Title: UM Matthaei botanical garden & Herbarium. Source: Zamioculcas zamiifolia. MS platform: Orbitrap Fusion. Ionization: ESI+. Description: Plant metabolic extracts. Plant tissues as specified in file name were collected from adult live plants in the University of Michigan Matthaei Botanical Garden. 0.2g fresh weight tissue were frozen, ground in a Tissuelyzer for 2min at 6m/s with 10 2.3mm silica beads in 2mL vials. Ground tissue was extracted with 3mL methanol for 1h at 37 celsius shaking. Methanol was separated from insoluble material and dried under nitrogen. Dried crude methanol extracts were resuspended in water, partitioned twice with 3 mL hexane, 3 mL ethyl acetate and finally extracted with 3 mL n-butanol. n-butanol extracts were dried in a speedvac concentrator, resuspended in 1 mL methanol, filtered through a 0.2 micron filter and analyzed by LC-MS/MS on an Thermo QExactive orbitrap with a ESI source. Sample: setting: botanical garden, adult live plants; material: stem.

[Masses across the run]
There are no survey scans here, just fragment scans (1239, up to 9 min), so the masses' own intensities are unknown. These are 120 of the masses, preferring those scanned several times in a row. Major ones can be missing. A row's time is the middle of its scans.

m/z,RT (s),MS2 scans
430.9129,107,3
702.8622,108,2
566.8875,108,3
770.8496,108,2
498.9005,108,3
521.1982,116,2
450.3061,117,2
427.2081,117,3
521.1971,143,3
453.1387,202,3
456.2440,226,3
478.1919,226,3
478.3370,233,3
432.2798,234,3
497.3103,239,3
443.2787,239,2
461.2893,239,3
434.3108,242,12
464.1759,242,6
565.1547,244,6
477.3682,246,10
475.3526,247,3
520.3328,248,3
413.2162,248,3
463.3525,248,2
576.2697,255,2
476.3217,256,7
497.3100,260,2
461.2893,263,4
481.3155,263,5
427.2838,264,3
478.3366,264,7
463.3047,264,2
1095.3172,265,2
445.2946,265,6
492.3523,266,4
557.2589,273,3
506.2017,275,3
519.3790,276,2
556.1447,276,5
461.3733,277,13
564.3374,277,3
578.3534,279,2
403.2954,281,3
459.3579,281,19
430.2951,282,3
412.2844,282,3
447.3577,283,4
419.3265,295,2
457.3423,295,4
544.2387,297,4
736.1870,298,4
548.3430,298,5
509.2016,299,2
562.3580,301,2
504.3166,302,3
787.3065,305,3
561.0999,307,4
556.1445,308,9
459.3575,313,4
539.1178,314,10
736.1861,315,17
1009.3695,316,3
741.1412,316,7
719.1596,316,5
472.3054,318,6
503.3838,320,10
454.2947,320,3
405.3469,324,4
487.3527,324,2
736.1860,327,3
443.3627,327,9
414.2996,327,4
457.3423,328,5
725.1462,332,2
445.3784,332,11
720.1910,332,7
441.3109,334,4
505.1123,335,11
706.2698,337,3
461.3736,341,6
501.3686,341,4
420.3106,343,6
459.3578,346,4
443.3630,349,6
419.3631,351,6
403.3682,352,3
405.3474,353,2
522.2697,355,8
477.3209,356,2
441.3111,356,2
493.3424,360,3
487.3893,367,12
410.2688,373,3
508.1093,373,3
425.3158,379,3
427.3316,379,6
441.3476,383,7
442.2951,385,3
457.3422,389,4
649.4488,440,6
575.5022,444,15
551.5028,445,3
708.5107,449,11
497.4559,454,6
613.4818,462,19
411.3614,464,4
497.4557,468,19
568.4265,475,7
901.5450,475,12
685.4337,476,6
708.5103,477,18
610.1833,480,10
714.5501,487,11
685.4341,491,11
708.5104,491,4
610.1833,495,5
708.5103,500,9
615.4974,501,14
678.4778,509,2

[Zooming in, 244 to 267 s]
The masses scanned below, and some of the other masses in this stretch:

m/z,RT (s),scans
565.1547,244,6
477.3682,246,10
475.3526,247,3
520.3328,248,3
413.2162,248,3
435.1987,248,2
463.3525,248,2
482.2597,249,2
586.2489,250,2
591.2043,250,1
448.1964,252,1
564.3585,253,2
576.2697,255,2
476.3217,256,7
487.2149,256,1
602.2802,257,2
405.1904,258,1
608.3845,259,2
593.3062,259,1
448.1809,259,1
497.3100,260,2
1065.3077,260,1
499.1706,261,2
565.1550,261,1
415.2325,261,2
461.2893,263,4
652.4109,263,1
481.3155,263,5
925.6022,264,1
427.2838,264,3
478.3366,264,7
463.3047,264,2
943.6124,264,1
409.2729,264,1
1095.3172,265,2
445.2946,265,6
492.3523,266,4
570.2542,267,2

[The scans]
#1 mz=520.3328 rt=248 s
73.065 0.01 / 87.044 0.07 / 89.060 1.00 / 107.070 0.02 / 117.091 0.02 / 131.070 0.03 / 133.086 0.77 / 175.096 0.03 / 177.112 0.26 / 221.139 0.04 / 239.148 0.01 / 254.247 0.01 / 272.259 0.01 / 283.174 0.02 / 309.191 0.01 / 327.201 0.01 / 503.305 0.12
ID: [M+NH4]+ of undecaethylene glycol (C22H46O12); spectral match. OCCOCCOCCOCCOCCOCCOCCOCCOCCOCCOCCO.
Annotated peaks: 503.305 C22H47O12+ loss of NH3; 221.139 C10H21O5+ (*CCOCCOCCOCCOCCO); 177.112 C8H17O4+ (*CCOCCOCCOCCO); 175.096 C8H15O4+; 133.086 C6H13O3+ (*CCOCCOCCO); 131.070 C6H11O3+; 89.060 C4H9O2+ (*CCOCCO); 87.044 C4H7O2+; 73.065 C4H9O+

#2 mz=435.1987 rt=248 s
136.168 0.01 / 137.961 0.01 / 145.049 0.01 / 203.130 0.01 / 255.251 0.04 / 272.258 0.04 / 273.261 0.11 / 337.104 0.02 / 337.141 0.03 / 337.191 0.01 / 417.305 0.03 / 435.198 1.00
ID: Composition C21H32NaO8+; not identified further. This ion alone may not settle the call.

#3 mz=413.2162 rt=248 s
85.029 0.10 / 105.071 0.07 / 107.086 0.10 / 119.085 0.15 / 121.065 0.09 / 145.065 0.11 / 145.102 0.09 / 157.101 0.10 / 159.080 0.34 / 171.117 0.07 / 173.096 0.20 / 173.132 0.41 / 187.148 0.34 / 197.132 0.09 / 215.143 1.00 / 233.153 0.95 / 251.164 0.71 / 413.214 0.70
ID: Level 3: related to the [M+H]+ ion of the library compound, CC1=C2CC(O)(C(C)(C)O)C(OC3OC(CO)C(O)C(O)C3O)CC(C)C2CC1=O, with -H2O (-18.0106 Da). (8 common, 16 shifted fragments) That gives C21H33O8+. The scaffold is a hypothesis.
Annotated peaks: 413.214 C21H33O8+ precursor; 251.164 C15H23O3+ loss of C6H10O5; 233.153 C15H21O2+ loss of C6H12O6; 215.143 C15H19O+ loss of C6H14O7; 197.132 C15H17+; 187.148 C14H19+; 173.132 C13H17+; 173.096 C12H13O+; 171.117 C13H15+; 157.101 C12H13+; 145.102 C11H13+; 119.085 C9H11+; 107.086 C8H11+; 105.071 C8H9+; 85.029 C4H5O2+

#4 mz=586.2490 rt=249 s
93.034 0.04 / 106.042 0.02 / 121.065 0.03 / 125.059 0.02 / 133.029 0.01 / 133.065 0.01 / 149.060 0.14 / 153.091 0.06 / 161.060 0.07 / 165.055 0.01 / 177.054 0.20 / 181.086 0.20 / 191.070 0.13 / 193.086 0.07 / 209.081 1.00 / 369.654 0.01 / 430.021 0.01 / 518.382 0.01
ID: Tentatively Citrusin B, COc1cc(C(O)C(CO)Oc2c(OC)cc(C=CCO)cc2OC)ccc1OC1OC(CO)C(O)C(O)C1O or a related isomer (C27H36O13, [M+NH4]+). Estimated probability 0.52.
Ranked candidates for C27H36O13 [M+NH4]+: Citrusin B, COc1cc(C(O)C(CO)Oc2c(OC)cc(C=CCO)cc2OC)ccc1OC1OC(CO)C(O)C(O)C1O (0.30); Guaiacylglycerol beta-sinapyl ether 7-O-glucoside, COc1cc(C(OC2OC(CO)C(O)C(O)C2O)C(CO)Oc2c(OC)cc(C=CCO)cc2OC)ccc1O (0.11); COc1cc(C(O)C(CO)Oc2c(OC)cc(C=CCOC3OC(CO)C(O)C(O)C3O)cc2OC)ccc1O (0.03); not listed (0.56)
Annotated peaks: 209.081 C11H13O4+; 193.086 C11H13O3+; 191.070 C11H11O3+; 181.086 C10H13O3+; 177.054 C10H9O3+; 161.060 C10H9O2+; 153.091 C9H13O2+; 149.060 C9H9O2+; 93.034 C6H5O+

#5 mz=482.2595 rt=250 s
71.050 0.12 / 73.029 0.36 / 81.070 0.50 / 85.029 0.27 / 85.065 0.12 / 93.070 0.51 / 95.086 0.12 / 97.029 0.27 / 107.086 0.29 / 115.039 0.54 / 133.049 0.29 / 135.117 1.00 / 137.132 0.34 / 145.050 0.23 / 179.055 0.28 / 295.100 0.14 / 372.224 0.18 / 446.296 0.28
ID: Likely formula C21H36O11 ([M+NH4]+, ion C21H40NO11+). Estimated probability 0.98.
Annotated peaks: 179.055 C6H11O6+; 145.050 C6H9O4+; 137.132 C10H17+; 135.117 C10H15+; 133.049 C5H9O4+; 115.039 C5H7O3+; 107.086 C8H11+; 97.029 C5H5O2+; 95.086 C7H11+; 93.070 C7H9+; 85.065 C5H9O+; 85.029 C4H5O2+; 81.070 C6H9+; 73.029 C3H5O2+; 71.050 C4H7O+

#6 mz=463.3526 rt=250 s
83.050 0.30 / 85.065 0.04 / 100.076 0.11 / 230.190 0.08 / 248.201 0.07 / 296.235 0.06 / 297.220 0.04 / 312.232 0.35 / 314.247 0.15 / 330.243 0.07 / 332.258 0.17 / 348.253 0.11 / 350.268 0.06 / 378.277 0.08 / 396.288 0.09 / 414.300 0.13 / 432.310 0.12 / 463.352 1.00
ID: Mass differences fit CH5N to 432.310. Formula candidates: C27H47N2O4+ 0.60. If right, neutral C27H46N2O4, [M+H]+. If C27H47N2O4+: peaks explained: 432.310 C26H42NO4+, 414.300 C26H40NO3+, 350.268 C21H36NO3+, 348.253 C21H34NO3+, 332.258 C21H34NO2+, 330.243 C21H32NO2+, 314.247 C21H32NO+, 248.201 C16H26NO+, 230.190 C16H24N+, 100.076 C5H10NO+, 85.065 C5H9O+, 83.050 C5H7O+.

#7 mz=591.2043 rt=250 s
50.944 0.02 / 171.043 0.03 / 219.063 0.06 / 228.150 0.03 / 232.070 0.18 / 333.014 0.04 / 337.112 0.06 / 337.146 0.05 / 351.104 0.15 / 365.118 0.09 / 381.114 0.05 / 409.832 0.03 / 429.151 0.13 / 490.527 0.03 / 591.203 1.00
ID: Comes out with scan 4, and together they fit one molecule, C27H36O13, as [M+NH4]+ there and [M+Na]+ here. Tentatively Citrusin B, COc1cc(C(O)C(CO)Oc2c(OC)cc(C=CCO)cc2OC)ccc1OC1OC(CO)C(O)C(O)C1O or a related isomer (C27H36O13, [M+Na]+). Estimated probability 0.57. Class: Lignan glycosides.
Annotated peaks: 591.203 C27H36NaO13+ precursor; 429.151 C21H26NaO8+ loss of C6H10O5; 351.104 C15H20NaO8+; 337.146 C12H26NaO9+; 232.070 C11H13NaO4+•; 228.150 C16H20O+•; 219.063 C10H12NaO4+

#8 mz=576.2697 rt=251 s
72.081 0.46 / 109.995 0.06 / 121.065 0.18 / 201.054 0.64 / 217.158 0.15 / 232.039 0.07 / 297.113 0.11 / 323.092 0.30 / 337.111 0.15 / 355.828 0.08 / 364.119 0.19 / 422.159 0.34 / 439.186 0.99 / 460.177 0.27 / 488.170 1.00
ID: Likely formula C32H37N3O7 ([M+H]+, ion C32H38N3O7+). Estimated probability 0.94.
Annotated peaks: 488.170 C28H26NO7+ loss of C4H12N2; 460.177 C30H24N2O3+•; 439.186 C24H27N2O6+ loss of C8H11NO; 422.159 C24H24NO6+ loss of C8H14N2O; 323.092 C19H15O5+; 217.158 C15H21O+; 201.054 C12H9O3+; 121.065 C8H9O+; 72.081 C4H10N+

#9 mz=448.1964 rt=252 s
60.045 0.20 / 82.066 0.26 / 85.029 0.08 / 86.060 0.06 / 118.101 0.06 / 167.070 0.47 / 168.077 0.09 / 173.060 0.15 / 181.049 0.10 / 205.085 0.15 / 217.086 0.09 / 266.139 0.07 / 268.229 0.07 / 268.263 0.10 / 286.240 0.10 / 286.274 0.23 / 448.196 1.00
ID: Likely formula C23H29NO8 ([M+H]+, ion C23H30NO8+). Estimated probability 0.84. Class: Isoquinolines and derivatives. A better scan would help confirm this.
Annotated peaks: 448.196 C23H30NO8+ precursor; 266.139 C14H20NO4+ loss of C9H10O4; 217.086 C13H13O3+; 205.085 C12H13O3+; 181.049 C9H9O4+; 173.060 C11H9O2+; 168.077 C9H12O3+•; 167.070 C9H11O3+; 86.060 C4H8NO+; 85.029 C4H5O2+; 82.066 C5H8N+; 60.045 C2H6NO+

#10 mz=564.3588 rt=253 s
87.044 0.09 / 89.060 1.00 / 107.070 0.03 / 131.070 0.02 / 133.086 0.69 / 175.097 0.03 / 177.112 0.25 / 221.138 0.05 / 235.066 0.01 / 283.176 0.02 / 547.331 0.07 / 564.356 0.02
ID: [M+NH4]+, C24H50O13, O(CCOCCOCCO)CCOCCOCCOCCOCCOCCOCCOCCOCCO, dodecaethylene glycol [level 2]. (Organic oxygen compounds / Organooxygen compounds).
Annotated peaks: 564.356 C24H54NO13+ precursor; 547.331 C24H51O13+ loss of NH3; 221.138 C10H21O5+ (*CCOCCOCCOCCOCCO); 177.112 C8H17O4+ (*CCOCCOCCOCCO); 175.097 C8H15O4+; 133.086 C6H13O3+ (*CCOCCOCCO); 131.070 C6H11O3+; 89.060 C4H9O2+ (*CCOCCO); 87.044 C4H7O2+

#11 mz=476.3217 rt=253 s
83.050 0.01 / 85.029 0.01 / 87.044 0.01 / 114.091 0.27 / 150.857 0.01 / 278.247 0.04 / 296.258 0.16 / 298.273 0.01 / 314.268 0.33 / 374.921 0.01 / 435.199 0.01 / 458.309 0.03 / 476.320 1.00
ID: Formula only (level 4): C24H45NO8, [M+H]+.
Annotated peaks: 476.320 C24H46NO8+ precursor; 314.268 C18H36NO3+ loss of C6H10O5; 296.258 C18H34NO2+ loss of C6H12O6; 278.247 C18H32NO+ loss of C6H14O7; 114.091 C6H12NO+; 85.029 C4H5O2+

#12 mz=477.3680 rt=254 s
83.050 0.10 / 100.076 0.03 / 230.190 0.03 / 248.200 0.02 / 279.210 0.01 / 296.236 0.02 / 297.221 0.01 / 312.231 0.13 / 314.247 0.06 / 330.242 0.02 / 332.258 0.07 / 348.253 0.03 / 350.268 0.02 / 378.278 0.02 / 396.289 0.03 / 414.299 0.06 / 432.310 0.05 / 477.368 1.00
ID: Ion formula probably C28H49N2O4+. Estimated probability 0.77. Class: Steroids and steroid derivatives.
Annotated peaks: 477.368 C28H49N2O4+ precursor; 432.310 C26H42NO4+ loss of C2H7N; 414.299 C26H40NO3+; 396.289 C26H38NO2+; 378.278 C26H36NO+; 350.268 C21H36NO3+ loss of C7H13NO; 348.253 C21H34NO3+ loss of C7H15NO; 332.258 C21H34NO2+ loss of C7H15NO2; 330.242 C21H32NO2+ loss of C7H17NO2; 314.247 C21H32NO+ loss of C7H17NO3; 248.200 C16H26NO+; 230.190 C16H24N+; 100.076 C5H10NO+; 83.050 C5H7O+

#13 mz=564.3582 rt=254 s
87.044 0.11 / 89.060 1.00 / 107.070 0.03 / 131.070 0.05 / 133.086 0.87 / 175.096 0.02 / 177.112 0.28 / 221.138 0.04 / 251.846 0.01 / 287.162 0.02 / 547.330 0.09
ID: C24H50O13, seen as [M+NH4]+. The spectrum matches dodecaethylene glycol, C(COCCOCCOCCOCCOCCOCCOCCOCCOCCO)OCCOCCO (MSI level 2).
Annotated peaks: 221.138 C10H21O5+ (*CCOCCOCCOCCOCCO); 177.112 C8H17O4+ (*CCOCCOCCOCCO); 175.096 C8H15O4+; 133.086 C6H13O3+ (*CCOCCOCCO); 131.070 C6H11O3+; 89.060 C4H9O2+ (*CCOCCO); 87.044 C4H7O2+

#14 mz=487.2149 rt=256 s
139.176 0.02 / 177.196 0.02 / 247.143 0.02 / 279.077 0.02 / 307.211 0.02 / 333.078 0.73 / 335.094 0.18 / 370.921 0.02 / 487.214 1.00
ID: Ion formula probably C21H36NaO11+. Estimated probability 0.74.
Ranked candidates for C21H36O11 [M+Na]+: C=CC(C)(CCC=C(C)CO)OC1OC(COC2OCC(O)C(O)C2O)C(O)C(O)C1O (0.13); not listed (0.87)
Annotated peaks: 487.214 C21H36NaO11+ precursor; 335.094 C11H20NaO10+ loss of C10H16O; 333.078 C11H18NaO10+ loss of C10H18O

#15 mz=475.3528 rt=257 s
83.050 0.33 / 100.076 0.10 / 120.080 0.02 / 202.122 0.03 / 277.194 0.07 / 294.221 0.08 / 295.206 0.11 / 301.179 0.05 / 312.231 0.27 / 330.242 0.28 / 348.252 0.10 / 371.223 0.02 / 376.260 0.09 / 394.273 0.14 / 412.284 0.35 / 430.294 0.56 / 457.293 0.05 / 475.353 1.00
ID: Composition C28H47N2O4+; not identified further. Estimated probability 0.99. Class: Steroids and steroid derivatives.
Annotated peaks: 475.353 C28H47N2O4+ precursor; 430.294 C26H40NO4+ loss of C2H7N; 412.284 C26H38NO3+; 394.273 C26H36NO2+; 376.260 C23H36O4+•; 348.252 C21H34NO3+ loss of C7H13NO; 330.242 C21H32NO2+ loss of C7H15NO2; 312.231 C21H30NO+ loss of C7H17NO3; 202.122 C13H16NO+; 120.080 C8H10N+; 100.076 C5H10NO+; 83.050 C5H7O+

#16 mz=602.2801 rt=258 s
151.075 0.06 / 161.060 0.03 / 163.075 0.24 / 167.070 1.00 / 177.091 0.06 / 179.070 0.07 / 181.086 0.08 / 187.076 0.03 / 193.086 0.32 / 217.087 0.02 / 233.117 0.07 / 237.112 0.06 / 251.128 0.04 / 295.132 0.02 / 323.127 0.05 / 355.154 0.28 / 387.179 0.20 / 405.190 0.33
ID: Tentatively COc1cc(CC(CO)C(COC2OC(CO)C(O)C(O)C2O)Cc2cc(OC)c(O)c(OC)c2)cc(OC)c1O or a related isomer (C28H40O13, [M+NH4]+). Estimated probability 0.51.
Ranked candidates for C28H40O13 [M+NH4]+: COc1cc(CC(CO)C(COC2OC(CO)C(O)C(O)C2O)Cc2cc(OC)c(O)c(OC)c2)cc(OC)c1O (0.23); COCC(Cc1cc(OC)c(O)c(OC)c1)C(COC1OC(CO)C(O)C(O)C1O)Cc1cc(O)c(O)c(OC)c1 (0.04); COc1cc(CC(CO)C(CO)Cc2cc(OC)c(OC3OC(CO)C(O)C(O)C3O)c(OC)c2)cc(OC)c1O (0.03); not listed (0.70)
Annotated peaks: 405.190 C22H29O7+ loss of C6H15NO6; 323.127 C20H19O4+; 251.128 C14H19O4+; 237.112 C13H17O4+; 233.117 C14H17O3+; 193.086 C11H13O3+; 181.086 C10H13O3+; 179.070 C10H11O3+; 177.091 C11H13O2+; 167.070 C9H11O3+; 163.075 C10H11O2+; 151.075 C9H11O2+

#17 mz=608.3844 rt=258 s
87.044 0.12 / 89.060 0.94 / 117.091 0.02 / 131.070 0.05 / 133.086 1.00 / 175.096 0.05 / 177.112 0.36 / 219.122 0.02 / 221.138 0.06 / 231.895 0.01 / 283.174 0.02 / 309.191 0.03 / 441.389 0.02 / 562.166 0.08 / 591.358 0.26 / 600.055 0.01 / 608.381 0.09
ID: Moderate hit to HO-PEG13-OH, OCCOCCOCCOCCOCCOCCOCCOCCOCCOCCOCCOCCOCCO; C26H54O14 as [M+NH4]+. The formula is firmer than the structure.
Annotated peaks: 608.381 C26H58NO14+ precursor; 309.191 C14H29O7+; 221.138 C10H21O5+; 219.122 C10H19O5+; 177.112 C8H17O4+; 133.086 C6H13O3+; 117.091 C6H13O2+; 89.060 C4H9O2+; 87.044 C4H7O2+

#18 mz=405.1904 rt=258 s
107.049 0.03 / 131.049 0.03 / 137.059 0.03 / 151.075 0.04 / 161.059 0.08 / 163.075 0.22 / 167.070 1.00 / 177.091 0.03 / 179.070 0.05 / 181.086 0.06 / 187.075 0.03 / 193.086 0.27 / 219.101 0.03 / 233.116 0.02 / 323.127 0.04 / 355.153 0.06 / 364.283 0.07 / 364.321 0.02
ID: Composition C22H29O7+; not identified further. Estimated probability 1.00.
Annotated peaks: 355.153 C21H23O5+; 323.127 C20H19O4+; 193.086 C11H13O3+; 181.086 C10H13O3+; 179.070 C10H11O3+; 167.070 C9H11O3+; 163.075 C10H11O2+; 161.059 C10H9O2+; 151.075 C9H11O2+

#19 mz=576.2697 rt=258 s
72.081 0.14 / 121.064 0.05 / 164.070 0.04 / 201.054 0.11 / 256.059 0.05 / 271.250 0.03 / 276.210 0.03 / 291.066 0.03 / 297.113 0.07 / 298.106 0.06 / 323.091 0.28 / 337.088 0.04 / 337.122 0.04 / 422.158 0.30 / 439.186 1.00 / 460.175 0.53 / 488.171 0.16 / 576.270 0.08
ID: Likely formula C32H37N3O7 ([M+H]+, ion C32H38N3O7+). A better scan would help confirm this. Estimated probability 0.86.
Annotated peaks: 576.270 C32H38N3O7+ precursor; 488.171 C28H26NO7+ loss of C4H12N2; 460.175 C27H26NO6+ loss of C5H12N2O; 439.186 C24H27N2O6+ loss of C8H11NO; 422.158 C24H24NO6+ loss of C8H14N2O; 337.122 C24H17O2+; 323.091 C19H15O5+; 201.054 C12H9O3+; 164.070 C9H10NO2+; 121.064 C8H9O+; 72.081 C4H10N+

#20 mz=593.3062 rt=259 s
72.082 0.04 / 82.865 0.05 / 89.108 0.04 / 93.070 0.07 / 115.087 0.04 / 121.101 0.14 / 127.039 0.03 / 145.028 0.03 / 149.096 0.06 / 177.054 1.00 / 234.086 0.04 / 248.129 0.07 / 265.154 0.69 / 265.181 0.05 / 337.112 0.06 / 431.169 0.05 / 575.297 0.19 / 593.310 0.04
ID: Ion formula probably C30H45N2O10+. Estimated probability 0.79.
Annotated peaks: 593.310 C30H45N2O10+ precursor; 575.297 C30H43N2O9+ loss of H2O; 431.169 C23H27O8+ loss of C7H18N2O2; 265.154 C14H21N2O3+; 248.129 C14H18NO3+; 177.054 C10H9O3+; 149.096 C10H13O+; 121.101 C9H13+; 93.070 C7H9+

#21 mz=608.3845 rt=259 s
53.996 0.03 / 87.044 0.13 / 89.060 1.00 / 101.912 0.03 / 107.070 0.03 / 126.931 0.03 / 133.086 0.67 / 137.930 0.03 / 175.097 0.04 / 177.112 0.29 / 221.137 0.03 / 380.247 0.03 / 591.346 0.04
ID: [M+NH4]+ of C26H54O14. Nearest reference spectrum HO-PEG13-OH, OCCOCCOCCOCCOCCOCCOCCOCCOCCOCCOCCOCCOCCO; the fit is partial, so an isomer is as likely.
Annotated peaks: 177.112 C8H17O4+; 133.086 C6H13O3+; 89.060 C4H9O2+; 87.044 C4H7O2+

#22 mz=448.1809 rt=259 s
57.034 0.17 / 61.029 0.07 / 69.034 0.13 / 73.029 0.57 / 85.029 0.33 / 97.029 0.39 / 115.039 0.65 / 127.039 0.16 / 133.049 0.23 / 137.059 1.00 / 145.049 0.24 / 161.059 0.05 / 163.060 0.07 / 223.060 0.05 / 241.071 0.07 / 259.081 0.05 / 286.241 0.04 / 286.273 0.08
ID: Likely formula C19H26O11 ([M+NH4]+, ion C19H30NO11+). Estimated probability 0.99.
Annotated peaks: 259.081 C11H15O7+ loss of C8H15NO4; 241.071 C11H13O6+; 223.060 C11H11O5+; 163.060 C6H11O5+; 161.059 C10H9O2+; 145.049 C6H9O4+; 137.059 C8H9O2+; 133.049 C5H9O4+; 127.039 C6H7O3+; 115.039 C5H7O3+; 97.029 C5H5O2+; 85.029 C4H5O2+; 73.029 C3H5O2+; 69.034 C4H5O+; 61.029 C2H5O2+; 57.034 C3H5O+

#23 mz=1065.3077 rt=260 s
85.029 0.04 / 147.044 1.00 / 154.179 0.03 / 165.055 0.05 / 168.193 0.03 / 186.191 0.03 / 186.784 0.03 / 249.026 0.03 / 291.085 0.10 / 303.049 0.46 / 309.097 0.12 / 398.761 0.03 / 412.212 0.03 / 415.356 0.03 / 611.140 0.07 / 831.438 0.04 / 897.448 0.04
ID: Likely formula C48H56O27 ([M+H]+, ion C48H57O27+). Estimated probability 0.94. Class: Flavonoids.
Annotated peaks: 611.140 C30H27O14+; 309.097 C15H17O7+; 303.049 C15H11O7+; 165.055 C9H9O3+; 147.044 C9H7O2+; 85.029 C4H5O2+

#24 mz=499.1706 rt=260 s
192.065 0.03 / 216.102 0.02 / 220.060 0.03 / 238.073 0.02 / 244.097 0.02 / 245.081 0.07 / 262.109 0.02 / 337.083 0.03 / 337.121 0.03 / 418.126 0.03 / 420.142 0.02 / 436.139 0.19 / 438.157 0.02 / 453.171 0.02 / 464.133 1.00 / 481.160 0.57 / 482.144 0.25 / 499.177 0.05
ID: Composition C25H27N2O9+; not identified further. Estimated probability 0.95.
Ranked candidates for C25H26N2O9 [M+H]+: CC(=O)c1cc(C(C)=O)c2c(c1O)C(O)=C1C(=O)C3(O)C(O)=C(C(N)=O)C(=O)C(N(C)C)C3CC1C2 (0.07); NC(=O)C1=C(O)C2(O)C(=O)C3=C(O)c4c(O)ccc(C(=O)CN5CCOCC5)c4CC3CC2CC1=O (0.04); COC(=O)C#Cc1cc(N(C)C)c2c(c1O)C(O)=C1C(=O)C3(O)C(=O)C(C(N)=O)C(O)CC3CC1C2 (0.03); not listed (0.86)
Annotated peaks: 482.144 C25H24NO9+ loss of NH3; 481.160 C25H25N2O8+ loss of H2O; 464.133 C25H22NO8+ loss of H2O + NH3; 436.139 C24H22NO7+ loss of CH5NO2; 245.081 C14H13O4+

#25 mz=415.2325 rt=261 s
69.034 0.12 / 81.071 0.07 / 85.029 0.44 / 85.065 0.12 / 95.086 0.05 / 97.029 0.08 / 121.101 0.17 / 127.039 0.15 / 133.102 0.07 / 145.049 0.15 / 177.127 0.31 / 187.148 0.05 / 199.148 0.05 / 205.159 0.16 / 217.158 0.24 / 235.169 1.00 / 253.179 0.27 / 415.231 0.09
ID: Likely formula C21H34O8 ([M+H]+, ion C21H35O8+). Estimated probability 0.93.
Annotated peaks: 415.231 C21H35O8+ precursor; 253.179 C15H25O3+ loss of C6H10O5; 235.169 C15H23O2+ loss of C6H12O6; 217.158 C15H21O+ loss of C6H14O7; 205.159 C14H21O+; 199.148 C15H19+; 187.148 C14H19+; 177.127 C12H17O+; 145.049 C6H9O4+; 133.102 C10H13+; 127.039 C6H7O3+; 121.101 C9H13+; 97.029 C5H5O2+; 95.086 C7H11+; 85.065 C5H9O+; 85.029 C4H5O2+; 81.071 C6H9+; 69.034 C4H5O+

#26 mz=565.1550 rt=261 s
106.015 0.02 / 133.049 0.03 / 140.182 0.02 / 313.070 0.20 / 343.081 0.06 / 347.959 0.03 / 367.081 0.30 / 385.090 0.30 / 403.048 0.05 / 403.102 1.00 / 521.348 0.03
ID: Likely formula C26H28O14 ([M+H]+, ion C26H29O14+). Estimated probability 0.98. Class: Flavonoids.
Annotated peaks: 403.102 C20H19O9+ loss of C6H10O5; 367.081 C20H15O7+ loss of C6H14O7; 343.081 C18H15O7+; 313.070 C17H13O6+

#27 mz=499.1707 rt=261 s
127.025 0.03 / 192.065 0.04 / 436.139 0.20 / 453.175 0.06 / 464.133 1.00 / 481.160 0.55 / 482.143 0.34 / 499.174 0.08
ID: Composition C25H27N2O9+; not identified further. Estimated probability 0.95.
Ranked candidates for C25H26N2O9 [M+H]+: CC(=O)c1cc(C(C)=O)c2c(c1O)C(O)=C1C(=O)C3(O)C(O)=C(C(N)=O)C(=O)C(N(C)C)C3CC1C2 (0.07); NC(=O)C1=C(O)C2(O)C(=O)C3=C(O)c4c(O)ccc(C(=O)CN5CCOCC5)c4CC3CC2CC1=O (0.04); COC(=O)C#Cc1cc(N(C)C)c2c(c1O)C(O)=C1C(=O)C3(O)C(=O)C(C(N)=O)C(O)CC3CC1C2 (0.03); not listed (0.86)
Annotated peaks: 499.174 C25H27N2O9+ precursor; 481.160 C25H25N2O8+ loss of H2O; 464.133 C25H22NO8+ loss of H2O + NH3; 436.139 C24H22NO7+ loss of CH5NO2

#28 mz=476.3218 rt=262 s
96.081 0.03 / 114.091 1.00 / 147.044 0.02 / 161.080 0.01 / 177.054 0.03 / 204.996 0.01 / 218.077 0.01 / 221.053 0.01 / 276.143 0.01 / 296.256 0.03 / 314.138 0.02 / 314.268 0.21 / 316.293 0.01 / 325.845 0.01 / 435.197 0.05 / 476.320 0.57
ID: Mass differences fit C6H10O5 to 314.268. Low-mass fragments fit 114.091 C6H12NO+. Formula candidates: C24H46NO8+ 0.38.

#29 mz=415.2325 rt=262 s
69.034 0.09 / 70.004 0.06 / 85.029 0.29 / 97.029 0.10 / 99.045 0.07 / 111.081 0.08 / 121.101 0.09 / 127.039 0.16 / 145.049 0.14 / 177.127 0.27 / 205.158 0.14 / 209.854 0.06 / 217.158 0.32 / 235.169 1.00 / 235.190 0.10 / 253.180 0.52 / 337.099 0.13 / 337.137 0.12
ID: Likely formula C21H34O8 ([M+H]+, ion C21H35O8+). Estimated probability 0.90. Class: Prenol lipids.
Annotated peaks: 253.180 C15H25O3+ loss of C6H10O5; 235.190 C12H27O4+ loss of C9H8O4; 235.169 C15H23O2+ loss of C6H12O6; 217.158 C15H21O+ loss of C6H14O7; 205.158 C14H21O+; 177.127 C12H17O+; 145.049 C6H9O4+; 127.039 C6H7O3+; 121.101 C9H13+; 111.081 C7H11O+; 99.045 C5H7O2+; 97.029 C5H5O2+; 85.029 C4H5O2+; 69.034 C4H5O+

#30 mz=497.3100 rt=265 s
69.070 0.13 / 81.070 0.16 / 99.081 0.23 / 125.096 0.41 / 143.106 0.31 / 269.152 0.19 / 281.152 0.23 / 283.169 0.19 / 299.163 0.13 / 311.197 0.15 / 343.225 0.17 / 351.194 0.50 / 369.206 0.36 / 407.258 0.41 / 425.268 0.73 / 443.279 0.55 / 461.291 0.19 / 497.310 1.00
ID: Likely formula C27H44O8 ([M+H]+, ion C27H45O8+). Estimated probability 0.88. Class: Steroids and steroid derivatives.
Ranked candidates for C27H44O8 [M+H]+: Turkesterone, CC(C)(O)CCC(O)C(C)(O)C1CCC2(O)C3=CC(=O)C4CC(O)C(O)CC4(C)C3C(O)CC12C (0.10); CC(C)(O)CCC(O)C(C)(O)C1CCC2(O)C3=CC(=O)C4(O)CC(O)C(O)CC4(C)C3CCC12C (0.06); not listed (0.84)
Annotated peaks: 497.310 C27H45O8+ precursor; 461.291 C27H41O6+ loss of 2 H2O; 443.279 C27H39O5+ loss of 3 H2O; 425.268 C27H37O4+; 407.258 C27H35O3+; 143.106 C8H15O2+; 125.096 C8H13O+; 99.081 C6H11O+; 81.070 C6H9+; 69.070 C5H9+

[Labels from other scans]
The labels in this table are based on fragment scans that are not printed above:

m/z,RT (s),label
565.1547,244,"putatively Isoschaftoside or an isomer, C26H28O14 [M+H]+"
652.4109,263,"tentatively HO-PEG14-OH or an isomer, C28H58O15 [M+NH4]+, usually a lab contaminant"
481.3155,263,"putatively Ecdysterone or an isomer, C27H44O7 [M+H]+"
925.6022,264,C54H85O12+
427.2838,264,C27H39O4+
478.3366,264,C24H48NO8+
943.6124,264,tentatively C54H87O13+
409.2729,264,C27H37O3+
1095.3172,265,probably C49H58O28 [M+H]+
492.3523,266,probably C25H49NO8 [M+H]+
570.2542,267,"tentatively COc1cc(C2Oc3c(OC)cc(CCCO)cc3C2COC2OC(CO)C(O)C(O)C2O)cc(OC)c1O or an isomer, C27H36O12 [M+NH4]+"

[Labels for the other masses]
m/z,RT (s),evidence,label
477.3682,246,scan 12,tentatively C28H49N2O4+
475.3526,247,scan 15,C28H47N2O4+
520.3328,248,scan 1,"putatively undecaethylene glycol, C22H46O12 [M+NH4]+, usually a lab contaminant"
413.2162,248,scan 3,C21H33O8+
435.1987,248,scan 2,probably C21H32NaO8+
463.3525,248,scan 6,unknown
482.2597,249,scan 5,probably C21H36O11 [M+NH4]+
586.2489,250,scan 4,"tentatively Citrusin B or an isomer, C27H36O13 [M+NH4]+"
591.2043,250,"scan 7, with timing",probably [M+Na]+ of the molecule that gives 586.2489 (tentatively Citrusin B or an isomer)
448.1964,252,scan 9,probably C23H29NO8 [M+H]+
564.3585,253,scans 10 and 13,"putatively dodecaethylene glycol, C24H50O13 [M+NH4]+, usually a lab contaminant"
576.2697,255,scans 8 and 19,probably C32H37N3O7 [M+H]+
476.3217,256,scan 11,probably C24H45NO8 [M+H]+
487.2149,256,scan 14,tentatively C21H36NaO11+
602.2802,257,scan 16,"tentatively COc1cc(CC(CO)C(COC2OC(CO)C(O)C(O)C2O)Cc2cc(OC)c(O)c(OC)c2)cc(OC)c1O or an isomer, C28H40O13 [M+NH4]+"
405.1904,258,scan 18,C22H29O7+
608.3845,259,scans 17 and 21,"tentatively HO-PEG13-OH or an isomer, C26H54O14 [M+NH4]+, usually a lab contaminant"
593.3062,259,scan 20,tentatively C30H45N2O10+
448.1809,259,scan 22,probably C19H26O11 [M+NH4]+
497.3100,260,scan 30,probably C27H44O8 [M+H]+
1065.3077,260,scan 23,probably C48H56O27 [M+H]+
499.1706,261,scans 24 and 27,C25H27N2O9+
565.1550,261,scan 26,probably C26H28O14 [M+H]+
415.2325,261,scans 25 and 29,probably C21H34O8 [M+H]+
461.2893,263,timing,probably [M+H-2H2O]+ of the molecule that gives 497.3100 (C27H44O8)
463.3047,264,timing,probably [M+H-H2O]+ of the molecule that gives 481.3155 (putatively Ecdysterone or an isomer)
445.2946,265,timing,probably [M+H-2H2O]+ of the molecule that gives 481.3155 (putatively Ecdysterone or an isomer)

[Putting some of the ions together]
- At 250 s, 2 masses probably come from one molecule, tentatively Citrusin B or an isomer (C27H36O13): 586.2489 [M+NH4]+ and 591.2043 [M+Na]+.
- At 260 s, 2 masses probably come from one molecule, C27H44O8: 497.3100 [M+H]+ and 461.2893 [M+H-2H2O]+.
- At 263 s, 3 masses probably come from one molecule, putatively Ecdysterone or an isomer (C27H44O7): 481.3155 [M+H]+, 463.3047 [M+H-H2O]+ and 445.2946 [M+H-2H2O]+.